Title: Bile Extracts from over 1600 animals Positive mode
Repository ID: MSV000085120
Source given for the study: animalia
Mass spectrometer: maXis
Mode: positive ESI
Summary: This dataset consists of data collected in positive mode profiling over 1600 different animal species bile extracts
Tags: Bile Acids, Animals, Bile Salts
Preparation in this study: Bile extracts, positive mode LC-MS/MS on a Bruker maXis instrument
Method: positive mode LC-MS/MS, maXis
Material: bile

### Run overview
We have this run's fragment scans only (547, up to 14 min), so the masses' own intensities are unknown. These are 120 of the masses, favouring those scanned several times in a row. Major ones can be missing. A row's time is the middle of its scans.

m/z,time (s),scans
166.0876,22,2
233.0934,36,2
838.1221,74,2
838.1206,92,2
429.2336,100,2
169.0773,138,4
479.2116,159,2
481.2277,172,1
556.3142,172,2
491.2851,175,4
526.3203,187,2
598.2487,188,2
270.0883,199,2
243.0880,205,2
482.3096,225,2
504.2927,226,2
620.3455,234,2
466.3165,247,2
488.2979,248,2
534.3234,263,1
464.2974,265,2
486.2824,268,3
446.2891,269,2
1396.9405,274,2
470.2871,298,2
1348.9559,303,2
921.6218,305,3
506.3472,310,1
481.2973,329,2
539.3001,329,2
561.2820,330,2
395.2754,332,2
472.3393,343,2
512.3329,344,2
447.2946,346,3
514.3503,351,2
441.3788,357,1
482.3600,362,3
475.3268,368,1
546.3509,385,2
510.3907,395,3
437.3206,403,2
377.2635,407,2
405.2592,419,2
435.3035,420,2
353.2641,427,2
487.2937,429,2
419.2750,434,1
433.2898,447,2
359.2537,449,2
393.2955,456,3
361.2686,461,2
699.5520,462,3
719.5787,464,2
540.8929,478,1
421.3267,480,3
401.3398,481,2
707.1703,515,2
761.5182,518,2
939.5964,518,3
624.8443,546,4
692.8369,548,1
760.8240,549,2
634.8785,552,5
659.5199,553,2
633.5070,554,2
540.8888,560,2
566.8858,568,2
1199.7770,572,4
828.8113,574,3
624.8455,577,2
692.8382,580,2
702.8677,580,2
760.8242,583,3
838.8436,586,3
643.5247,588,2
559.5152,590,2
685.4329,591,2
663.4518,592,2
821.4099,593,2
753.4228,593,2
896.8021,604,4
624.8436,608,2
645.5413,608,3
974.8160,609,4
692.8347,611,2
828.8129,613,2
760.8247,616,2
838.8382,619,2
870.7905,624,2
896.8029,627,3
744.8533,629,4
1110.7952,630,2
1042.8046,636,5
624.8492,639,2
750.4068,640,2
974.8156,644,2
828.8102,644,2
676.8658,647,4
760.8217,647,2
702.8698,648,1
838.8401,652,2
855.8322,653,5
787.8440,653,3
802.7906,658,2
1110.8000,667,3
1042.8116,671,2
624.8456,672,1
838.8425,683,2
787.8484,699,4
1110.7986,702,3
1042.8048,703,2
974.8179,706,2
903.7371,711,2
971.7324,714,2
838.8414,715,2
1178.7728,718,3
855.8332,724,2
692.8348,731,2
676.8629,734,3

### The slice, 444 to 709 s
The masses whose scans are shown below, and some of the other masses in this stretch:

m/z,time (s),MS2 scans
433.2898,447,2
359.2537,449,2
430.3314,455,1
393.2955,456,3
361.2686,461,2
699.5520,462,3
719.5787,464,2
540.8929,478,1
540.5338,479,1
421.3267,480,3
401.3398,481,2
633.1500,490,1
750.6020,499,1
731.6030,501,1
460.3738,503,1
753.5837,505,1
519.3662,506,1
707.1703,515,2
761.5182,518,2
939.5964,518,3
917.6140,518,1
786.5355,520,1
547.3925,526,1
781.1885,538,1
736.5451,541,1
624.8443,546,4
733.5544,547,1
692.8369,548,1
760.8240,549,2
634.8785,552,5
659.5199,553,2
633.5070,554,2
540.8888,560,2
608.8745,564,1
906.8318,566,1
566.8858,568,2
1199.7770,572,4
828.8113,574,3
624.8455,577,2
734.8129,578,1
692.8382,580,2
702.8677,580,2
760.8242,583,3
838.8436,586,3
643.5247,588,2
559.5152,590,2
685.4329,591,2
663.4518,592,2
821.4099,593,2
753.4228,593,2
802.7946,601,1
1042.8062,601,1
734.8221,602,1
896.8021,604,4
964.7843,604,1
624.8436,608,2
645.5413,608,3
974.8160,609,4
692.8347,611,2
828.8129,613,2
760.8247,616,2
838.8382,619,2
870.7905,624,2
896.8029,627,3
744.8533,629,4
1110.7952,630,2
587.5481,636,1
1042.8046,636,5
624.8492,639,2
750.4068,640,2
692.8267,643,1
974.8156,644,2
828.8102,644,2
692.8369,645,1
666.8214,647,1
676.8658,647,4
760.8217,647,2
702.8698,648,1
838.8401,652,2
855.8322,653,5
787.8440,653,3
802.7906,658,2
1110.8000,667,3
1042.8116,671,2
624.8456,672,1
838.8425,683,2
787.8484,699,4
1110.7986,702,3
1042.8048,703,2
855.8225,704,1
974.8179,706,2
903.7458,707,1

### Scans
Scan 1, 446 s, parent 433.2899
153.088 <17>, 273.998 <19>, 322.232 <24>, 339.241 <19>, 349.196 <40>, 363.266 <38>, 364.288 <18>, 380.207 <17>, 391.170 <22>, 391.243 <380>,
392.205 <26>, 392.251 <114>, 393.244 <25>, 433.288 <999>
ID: Mass differences fit C3H6 to 391.243. Ranked ion formulas (unconfirmed): C21H41N2O7+ 0.10.

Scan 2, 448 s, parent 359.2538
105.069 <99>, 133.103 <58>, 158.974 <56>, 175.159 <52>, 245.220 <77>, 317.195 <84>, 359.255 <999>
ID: Ion formula probably C21H36NaO3+. This scan alone may not settle the call.

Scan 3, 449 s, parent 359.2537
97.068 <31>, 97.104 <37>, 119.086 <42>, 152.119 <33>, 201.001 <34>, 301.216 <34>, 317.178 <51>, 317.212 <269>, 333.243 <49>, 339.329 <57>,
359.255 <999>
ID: Likely formula C21H36O3 ([M+Na]+, ion C21H36NaO3+). This scan alone may not settle the call. Estimated probability 0.83.
Fragment ions:
  m/z 119.086 C9H11+
  m/z 317.212 C18H30NaO3+
  m/z 359.255 precursor

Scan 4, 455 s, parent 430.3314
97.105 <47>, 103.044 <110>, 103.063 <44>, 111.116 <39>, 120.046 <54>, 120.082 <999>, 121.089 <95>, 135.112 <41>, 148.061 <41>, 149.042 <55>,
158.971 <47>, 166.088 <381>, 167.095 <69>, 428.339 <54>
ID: Likely formula C27H43NO3 ([M+H]+, ion C27H44NO3+). Estimated probability 0.95. Class: Carboxylic acids and derivatives.
Fragment ions:
  m/z 120.046 C7H6NO+
  m/z 120.082 C8H10N+
  m/z 166.088 C9H12NO2+

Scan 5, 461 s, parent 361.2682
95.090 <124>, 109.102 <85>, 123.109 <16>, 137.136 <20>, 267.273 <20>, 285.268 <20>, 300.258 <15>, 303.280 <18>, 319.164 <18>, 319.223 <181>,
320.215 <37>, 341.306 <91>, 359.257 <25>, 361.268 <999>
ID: Mass differences fit C3H6 to 319.223. Low-mass fragments fit 109.102 C8H13+.

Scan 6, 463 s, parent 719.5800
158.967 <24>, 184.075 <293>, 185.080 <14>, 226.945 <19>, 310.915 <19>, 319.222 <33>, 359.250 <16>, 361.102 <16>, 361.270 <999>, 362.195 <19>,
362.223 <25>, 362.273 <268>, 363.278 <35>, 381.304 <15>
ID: A weak lead: PC O-32:1, C40H80NO7P, [M+H]+. What was isolated is the M+1 isotope of that ion. Estimated probability 0.55.

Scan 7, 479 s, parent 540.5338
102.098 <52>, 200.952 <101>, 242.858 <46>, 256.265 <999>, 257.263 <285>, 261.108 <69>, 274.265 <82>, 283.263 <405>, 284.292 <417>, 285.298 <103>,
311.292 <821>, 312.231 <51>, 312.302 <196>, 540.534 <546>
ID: Ion formula probably C34H70NO3+. This scan alone may not settle the call.

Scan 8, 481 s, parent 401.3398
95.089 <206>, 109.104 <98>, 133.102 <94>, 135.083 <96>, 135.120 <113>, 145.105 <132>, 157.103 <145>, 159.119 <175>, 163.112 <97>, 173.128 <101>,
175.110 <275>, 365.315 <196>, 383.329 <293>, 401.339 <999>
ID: Low-mass fragments fit 157.103 C12H13+, 133.102 C10H13+.

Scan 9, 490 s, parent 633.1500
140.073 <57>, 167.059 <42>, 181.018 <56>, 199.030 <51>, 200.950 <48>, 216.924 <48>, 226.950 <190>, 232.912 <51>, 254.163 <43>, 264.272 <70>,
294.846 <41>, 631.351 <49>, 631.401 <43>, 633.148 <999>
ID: Reads as siloxane background ion. This scan alone may not settle the call. Estimated probability 0.93.

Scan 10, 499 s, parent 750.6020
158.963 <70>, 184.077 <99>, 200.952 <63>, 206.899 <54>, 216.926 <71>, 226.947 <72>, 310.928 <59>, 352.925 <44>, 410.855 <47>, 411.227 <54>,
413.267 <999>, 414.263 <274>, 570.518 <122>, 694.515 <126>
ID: Ranked ion formulas (unconfirmed): C41H85NO8P+ 0.27.

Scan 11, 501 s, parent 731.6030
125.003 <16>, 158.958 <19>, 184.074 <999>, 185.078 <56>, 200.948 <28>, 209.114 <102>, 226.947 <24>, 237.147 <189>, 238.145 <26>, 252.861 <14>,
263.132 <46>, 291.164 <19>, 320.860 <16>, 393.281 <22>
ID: Lipid: SM 36:1;O2 (C41H83N2O6P, [M+H]+).
Fragment ions:
  m/z 184.074 C5H15NO4P+

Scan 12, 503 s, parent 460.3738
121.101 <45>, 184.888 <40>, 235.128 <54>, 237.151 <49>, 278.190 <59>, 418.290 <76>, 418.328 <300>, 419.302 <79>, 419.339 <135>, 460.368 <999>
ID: Mass differences fit C3H6 to 418.328. Ranked ion formulas (unconfirmed): C24H50N3O5+ 0.15.

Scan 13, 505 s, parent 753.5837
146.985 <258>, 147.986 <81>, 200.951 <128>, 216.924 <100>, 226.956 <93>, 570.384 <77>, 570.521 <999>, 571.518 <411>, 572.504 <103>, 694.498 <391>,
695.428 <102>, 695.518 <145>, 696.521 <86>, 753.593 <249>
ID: Appears at about the same time as scan 11, and together they fit one molecule, C41H83N2O6P, as [M+H]+ there and [M+Na]+ here. A weak lead: SM 36:1;O2, C41H83N2O6P, [M+Na]+. Estimated probability 0.59.
Fragment ions:
  m/z 146.985 C4H4O4P+
  m/z 572.504 C35H67NNaO3+
  m/z 695.518 C37H73N2NaO6P+
  m/z 753.593 precursor

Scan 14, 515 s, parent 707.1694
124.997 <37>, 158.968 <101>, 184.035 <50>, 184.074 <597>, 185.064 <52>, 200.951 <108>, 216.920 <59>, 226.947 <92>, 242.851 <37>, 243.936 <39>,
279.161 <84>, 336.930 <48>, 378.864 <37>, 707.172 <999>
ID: Reads as siloxane background ion. This scan alone may not settle the call. Estimated probability 0.93.

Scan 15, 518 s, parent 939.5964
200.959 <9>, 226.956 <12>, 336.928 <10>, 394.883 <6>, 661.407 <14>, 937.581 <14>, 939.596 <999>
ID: Ion formula probably C51H88O13P+. This scan alone may not settle the call.

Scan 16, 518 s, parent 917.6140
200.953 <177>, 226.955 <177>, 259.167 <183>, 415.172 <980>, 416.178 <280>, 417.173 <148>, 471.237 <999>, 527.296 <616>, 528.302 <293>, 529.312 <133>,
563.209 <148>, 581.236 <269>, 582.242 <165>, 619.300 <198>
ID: [M+H]+ of C56H84O10; best candidate, uncertain: CC(C)(C)c1cc(CCC(=O)OCC(CO)(COC(=O)CCc2cc(C(C)(C)C)c(O)c(C(C)(C)C)c2)COC(=O)CCc2cc(C(C)(C)C)c(O)c(C(C)(C)C)c2)cc(C(C)(C)C)c1O. This scan alone may not settle the call. Estimated probability 0.68.
Fragment ions:
  m/z 415.172 C30H23O2+
  m/z 417.173 C26H25O5+
  m/z 581.236 C32H37O10+
Structure candidates for C56H84O10 [M+H]+, most likely first:
  CC(C)(C)c1cc(CCC(=O)OCC(CO)(COC(=O)CCc2cc(C(C)(C)C)c(O)c(C(C)(C)C)c2)COC(=O)CCc2cc(C(C)(C)C)c(O)c(C(C)(C)C)c2)cc(C(C)(C)C)c1O (68%)
  something else (32%)

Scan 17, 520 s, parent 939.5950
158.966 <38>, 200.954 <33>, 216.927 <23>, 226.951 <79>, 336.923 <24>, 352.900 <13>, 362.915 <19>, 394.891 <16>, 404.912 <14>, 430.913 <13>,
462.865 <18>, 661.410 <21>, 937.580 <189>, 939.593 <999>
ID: Comes out with scan 16, and the two masses fit one molecule, C56H84O10, as [M+H]+ there and [M+Na]+ here. Without that clue: Ion formula probably C51H88O13P+. This scan alone may not settle the call.

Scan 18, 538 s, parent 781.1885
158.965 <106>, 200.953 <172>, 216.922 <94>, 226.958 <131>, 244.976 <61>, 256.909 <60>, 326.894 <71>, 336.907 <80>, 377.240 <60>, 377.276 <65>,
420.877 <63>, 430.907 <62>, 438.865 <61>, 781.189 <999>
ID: Reads as siloxane background ion. This scan alone may not settle the call. Estimated probability 0.93.

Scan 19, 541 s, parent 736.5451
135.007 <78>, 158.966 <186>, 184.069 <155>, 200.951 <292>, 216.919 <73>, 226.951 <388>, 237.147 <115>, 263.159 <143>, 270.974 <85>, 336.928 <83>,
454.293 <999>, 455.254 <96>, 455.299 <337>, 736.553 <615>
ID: Likely formula C44H75NO6 ([M+Na]+, ion C44H75NNaO6+). This scan alone may not settle the call. Estimated probability 0.75.
Fragment ions:
  m/z 135.007 C5H4NaO3+
  m/z 237.147 C12H22NaO3+
  m/z 736.553 precursor
Structure candidates for C44H75NO6 [M+Na]+, most likely first:
  CCCCCCCCC=CCCCCCCCC(=O)OC1CCC2(C)C(CCC3C2CC(O)C2(C)C(C(C)CCC(=O)NCC(=O)O)CCC32)C1 (in silico) (10%)
  CCCCCCCCC=CCCCCCCCC(=O)OC1CC2CC(O)CCC2(C)C2CCC3(C)C(C(C)CCC(=O)NCC(=O)O)CCC3C12 (in silico) (3%)
  something else (87%)

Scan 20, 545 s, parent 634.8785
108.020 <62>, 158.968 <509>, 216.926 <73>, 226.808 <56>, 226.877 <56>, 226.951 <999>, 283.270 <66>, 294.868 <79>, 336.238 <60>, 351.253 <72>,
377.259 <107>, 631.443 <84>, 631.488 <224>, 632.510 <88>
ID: Reads as salt cluster ion. This scan alone may not settle the call. Estimated probability 0.78.

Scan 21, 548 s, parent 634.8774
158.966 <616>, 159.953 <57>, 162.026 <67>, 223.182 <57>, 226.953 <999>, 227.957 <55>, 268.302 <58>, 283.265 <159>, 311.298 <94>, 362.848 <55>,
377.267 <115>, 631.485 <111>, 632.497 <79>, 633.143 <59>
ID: Reads as salt cluster ion. This scan alone may not settle the call. Estimated probability 0.78.

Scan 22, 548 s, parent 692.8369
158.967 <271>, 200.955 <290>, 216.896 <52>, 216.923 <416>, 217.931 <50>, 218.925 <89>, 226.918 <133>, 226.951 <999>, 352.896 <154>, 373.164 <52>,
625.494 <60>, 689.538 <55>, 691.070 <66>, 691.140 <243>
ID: Reads as inorganic or metal-containing ion. Estimated probability 0.80.

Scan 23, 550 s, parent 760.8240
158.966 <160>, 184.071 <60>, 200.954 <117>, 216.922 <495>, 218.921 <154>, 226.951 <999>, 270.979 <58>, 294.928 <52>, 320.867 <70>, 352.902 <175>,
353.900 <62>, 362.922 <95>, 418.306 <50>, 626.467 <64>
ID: Reads as salt cluster ion (C10H10O20ClNa12+). Estimated probability 0.61.

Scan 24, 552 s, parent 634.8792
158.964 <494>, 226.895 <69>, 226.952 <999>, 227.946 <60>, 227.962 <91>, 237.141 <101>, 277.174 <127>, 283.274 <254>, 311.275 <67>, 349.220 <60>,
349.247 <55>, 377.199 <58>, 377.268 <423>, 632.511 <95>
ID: Reads as salt cluster ion. This scan alone may not settle the call. Estimated probability 0.77.

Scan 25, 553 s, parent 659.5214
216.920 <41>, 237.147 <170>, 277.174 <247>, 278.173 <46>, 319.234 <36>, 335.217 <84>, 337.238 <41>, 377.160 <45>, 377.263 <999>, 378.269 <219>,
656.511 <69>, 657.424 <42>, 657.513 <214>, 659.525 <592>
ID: Ion formula probably C39H72NaO6+. This scan alone may not settle the call.

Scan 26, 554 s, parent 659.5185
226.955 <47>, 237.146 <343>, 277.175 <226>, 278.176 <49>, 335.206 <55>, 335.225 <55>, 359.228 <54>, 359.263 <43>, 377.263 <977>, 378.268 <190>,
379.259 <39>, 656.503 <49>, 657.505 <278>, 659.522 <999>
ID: Ion formula probably C39H72NaO6+. This scan alone may not settle the call.

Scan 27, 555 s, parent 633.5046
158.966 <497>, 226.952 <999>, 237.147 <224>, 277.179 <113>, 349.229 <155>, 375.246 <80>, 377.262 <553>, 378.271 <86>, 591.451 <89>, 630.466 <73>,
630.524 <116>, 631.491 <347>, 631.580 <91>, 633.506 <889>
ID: Ion formula C37H70NaO6+; adduct and structure open. This scan alone may not settle the call. Much of the strong signal is not assigned to this ion.

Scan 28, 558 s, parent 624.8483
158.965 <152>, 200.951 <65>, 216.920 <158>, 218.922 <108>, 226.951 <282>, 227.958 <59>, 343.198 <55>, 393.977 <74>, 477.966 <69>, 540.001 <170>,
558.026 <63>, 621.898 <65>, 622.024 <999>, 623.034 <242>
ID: Reads as inorganic or metal-containing ion. This scan alone may not settle the call. Estimated probability 0.73.

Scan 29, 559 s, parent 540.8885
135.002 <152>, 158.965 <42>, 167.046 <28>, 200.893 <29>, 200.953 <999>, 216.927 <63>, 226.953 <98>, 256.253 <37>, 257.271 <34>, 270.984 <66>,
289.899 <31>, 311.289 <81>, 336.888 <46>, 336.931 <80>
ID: Reads as inorganic or metal-containing ion. Estimated probability 0.80.

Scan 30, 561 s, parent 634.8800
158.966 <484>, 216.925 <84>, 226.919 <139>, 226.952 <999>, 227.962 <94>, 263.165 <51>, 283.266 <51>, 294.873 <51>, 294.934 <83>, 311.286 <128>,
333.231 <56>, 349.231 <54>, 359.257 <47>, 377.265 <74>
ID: Reads as salt cluster ion. Estimated probability 0.80.

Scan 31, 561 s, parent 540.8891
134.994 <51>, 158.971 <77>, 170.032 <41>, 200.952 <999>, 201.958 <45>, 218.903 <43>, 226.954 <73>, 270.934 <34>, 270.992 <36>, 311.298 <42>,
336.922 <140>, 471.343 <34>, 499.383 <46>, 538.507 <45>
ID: Reads as inorganic or metal-containing ion. Estimated probability 0.80.

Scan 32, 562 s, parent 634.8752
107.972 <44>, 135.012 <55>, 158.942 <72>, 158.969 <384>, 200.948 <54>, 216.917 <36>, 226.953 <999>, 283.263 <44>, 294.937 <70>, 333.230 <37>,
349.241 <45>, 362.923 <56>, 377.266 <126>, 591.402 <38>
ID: Reads as salt cluster ion. Estimated probability 0.80.

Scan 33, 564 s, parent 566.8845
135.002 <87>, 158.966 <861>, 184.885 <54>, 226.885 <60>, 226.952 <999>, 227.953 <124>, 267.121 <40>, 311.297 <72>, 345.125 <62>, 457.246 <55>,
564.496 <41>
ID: Reads as salt cluster ion. Estimated probability 0.80.

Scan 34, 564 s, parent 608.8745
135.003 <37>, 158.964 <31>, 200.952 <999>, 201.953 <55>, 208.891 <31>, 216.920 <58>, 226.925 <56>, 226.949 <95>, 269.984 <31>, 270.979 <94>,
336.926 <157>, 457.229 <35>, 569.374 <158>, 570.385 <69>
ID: Reads as inorganic or metal-containing ion. Estimated probability 0.80.

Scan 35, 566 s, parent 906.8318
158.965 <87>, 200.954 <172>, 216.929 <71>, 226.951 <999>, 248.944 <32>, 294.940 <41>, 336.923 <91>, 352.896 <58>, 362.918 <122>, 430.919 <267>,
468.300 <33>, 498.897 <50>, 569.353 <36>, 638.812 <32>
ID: Reads as salt cluster ion. This scan alone may not settle the call. Estimated probability 0.82.

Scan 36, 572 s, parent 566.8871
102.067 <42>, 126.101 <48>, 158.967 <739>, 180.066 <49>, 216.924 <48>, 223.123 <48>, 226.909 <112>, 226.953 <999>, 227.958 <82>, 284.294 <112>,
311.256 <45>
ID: Reads as salt cluster ion. Estimated probability 0.80.

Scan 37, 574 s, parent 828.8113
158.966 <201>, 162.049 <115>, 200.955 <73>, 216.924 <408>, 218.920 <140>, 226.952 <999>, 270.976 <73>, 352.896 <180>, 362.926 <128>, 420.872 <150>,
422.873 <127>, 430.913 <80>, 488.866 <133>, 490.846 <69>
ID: Reads as salt cluster ion (C11H11O22ClNa13+). This scan alone may not settle the call. Estimated probability 0.78.

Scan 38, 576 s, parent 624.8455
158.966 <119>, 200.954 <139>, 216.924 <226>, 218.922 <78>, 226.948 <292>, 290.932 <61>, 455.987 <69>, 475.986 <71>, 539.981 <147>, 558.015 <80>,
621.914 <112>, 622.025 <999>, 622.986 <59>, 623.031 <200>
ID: Reads as inorganic or metal-containing ion. This scan alone may not settle the call. Estimated probability 0.78.

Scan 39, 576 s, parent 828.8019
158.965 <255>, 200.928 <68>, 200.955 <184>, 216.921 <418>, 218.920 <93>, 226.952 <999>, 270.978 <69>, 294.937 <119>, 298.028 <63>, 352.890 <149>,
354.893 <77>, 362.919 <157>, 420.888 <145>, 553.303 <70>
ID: Reads as salt cluster ion (C11H11O22ClNa13+). Estimated probability 0.53.

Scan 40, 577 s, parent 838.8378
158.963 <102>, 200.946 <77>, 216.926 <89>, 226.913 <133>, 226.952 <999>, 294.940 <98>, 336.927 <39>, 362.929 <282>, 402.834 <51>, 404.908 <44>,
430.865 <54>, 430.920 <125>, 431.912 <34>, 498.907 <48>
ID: Reads as salt cluster ion. Estimated probability 0.89.

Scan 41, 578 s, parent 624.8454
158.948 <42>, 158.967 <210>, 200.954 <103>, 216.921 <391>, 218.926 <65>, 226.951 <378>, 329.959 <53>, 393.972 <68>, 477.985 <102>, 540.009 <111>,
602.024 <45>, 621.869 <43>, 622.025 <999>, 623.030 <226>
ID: Reads as inorganic or metal-containing ion. This scan alone may not settle the call. Estimated probability 0.78.

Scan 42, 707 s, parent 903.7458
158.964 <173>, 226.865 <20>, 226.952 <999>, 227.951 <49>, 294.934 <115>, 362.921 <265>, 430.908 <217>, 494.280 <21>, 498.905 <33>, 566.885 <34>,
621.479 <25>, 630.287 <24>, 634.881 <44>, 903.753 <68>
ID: Ion formula probably C57H100NaO6+. Another ion of the same compound would help confirm this. Much of the strong signal is not assigned to this ion.

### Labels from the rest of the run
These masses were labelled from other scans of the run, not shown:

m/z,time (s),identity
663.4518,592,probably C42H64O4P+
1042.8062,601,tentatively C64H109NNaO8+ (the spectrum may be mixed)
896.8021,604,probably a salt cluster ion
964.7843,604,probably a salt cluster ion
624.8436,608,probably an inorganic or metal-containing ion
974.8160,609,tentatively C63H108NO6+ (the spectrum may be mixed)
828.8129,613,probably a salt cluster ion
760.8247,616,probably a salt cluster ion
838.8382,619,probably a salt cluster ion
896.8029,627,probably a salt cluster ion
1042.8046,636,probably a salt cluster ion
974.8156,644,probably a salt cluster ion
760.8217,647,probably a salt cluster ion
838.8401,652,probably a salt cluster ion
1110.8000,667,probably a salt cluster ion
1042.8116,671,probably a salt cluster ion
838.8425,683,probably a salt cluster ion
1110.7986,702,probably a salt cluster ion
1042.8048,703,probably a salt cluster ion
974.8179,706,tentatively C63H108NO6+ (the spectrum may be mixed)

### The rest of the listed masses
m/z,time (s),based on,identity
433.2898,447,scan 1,unknown
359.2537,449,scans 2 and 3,probably C21H36O3 [M+Na]+
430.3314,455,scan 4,probably C27H43NO3 [M+H]+
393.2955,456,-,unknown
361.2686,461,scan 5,unknown
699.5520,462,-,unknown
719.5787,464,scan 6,perhaps an isotope peak of C40H81NO7P+
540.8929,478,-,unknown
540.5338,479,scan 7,tentatively C34H70NO3+
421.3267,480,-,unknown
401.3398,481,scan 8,unknown
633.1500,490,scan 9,probably a siloxane background ion
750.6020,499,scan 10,unknown
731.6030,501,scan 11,"SM 36:1;O2, C41H83N2O6P [M+H]+"
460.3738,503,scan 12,unknown
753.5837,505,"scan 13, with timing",probably [M+Na]+ of the molecule that gives 731.6030 (SM 36:1;O2)
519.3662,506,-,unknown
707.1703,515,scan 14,probably a siloxane background ion
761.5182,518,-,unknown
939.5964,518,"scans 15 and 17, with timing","tentatively C51H88O13P+, though it may just be [M+Na]+ of the molecule that gives 917.6140 (C56H84O10), usually a lab contaminant"
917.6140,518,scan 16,"tentatively CC(C)(C)c1cc(CCC(=O)OCC(CO)(COC(=O)CCc2cc(C(C)(C)C)c(O)c(C(C)(C)C)c2)COC(=O)CCc2cc(C(C)(C)C)c(O)c(C(C)(C)C)c2)cc(C(C)(C)C)c1O, C56H84O10 [M+H]+, usually a lab contaminant"
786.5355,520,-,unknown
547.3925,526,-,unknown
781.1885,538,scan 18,probably a siloxane background ion
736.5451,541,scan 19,probably C44H75NO6 [M+Na]+
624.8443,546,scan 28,probably an inorganic or metal-containing ion
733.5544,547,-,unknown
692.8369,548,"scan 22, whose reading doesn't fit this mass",unknown
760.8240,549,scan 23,probably a salt cluster ion
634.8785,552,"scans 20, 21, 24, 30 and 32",probably a salt cluster ion
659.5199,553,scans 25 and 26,tentatively C39H72NaO6+
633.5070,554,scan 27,probably C37H70NaO6+ (the spectrum may be mixed)
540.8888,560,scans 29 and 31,probably an inorganic or metal-containing ion
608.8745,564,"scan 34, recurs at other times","probably an inorganic or metal-containing ion (perhaps background, or a peak's tail)"
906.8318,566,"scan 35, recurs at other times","probably a salt cluster ion (perhaps background, or a peak's tail)"
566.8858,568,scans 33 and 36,probably a salt cluster ion
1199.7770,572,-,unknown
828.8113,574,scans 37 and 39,probably a salt cluster ion
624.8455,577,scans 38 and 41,probably an inorganic or metal-containing ion
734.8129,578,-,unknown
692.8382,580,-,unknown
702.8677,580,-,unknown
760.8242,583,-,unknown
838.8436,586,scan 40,probably a salt cluster ion
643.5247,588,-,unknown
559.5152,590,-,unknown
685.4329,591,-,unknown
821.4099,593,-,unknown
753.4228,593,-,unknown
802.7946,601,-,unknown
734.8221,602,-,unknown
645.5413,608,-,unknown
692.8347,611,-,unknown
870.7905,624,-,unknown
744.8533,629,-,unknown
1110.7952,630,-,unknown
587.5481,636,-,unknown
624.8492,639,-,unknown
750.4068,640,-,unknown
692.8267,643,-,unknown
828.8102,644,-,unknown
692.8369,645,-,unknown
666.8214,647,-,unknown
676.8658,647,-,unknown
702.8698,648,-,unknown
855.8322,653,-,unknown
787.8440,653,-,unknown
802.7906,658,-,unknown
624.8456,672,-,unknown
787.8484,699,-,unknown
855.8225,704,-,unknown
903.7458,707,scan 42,tentatively C57H100NaO6+ (the spectrum may be mixed)

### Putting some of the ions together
- At 501 s, 2 masses probably come from one molecule, SM 36:1;O2 (C41H83N2O6P): 731.6030 [M+H]+ and 753.5837 [M+Na]+.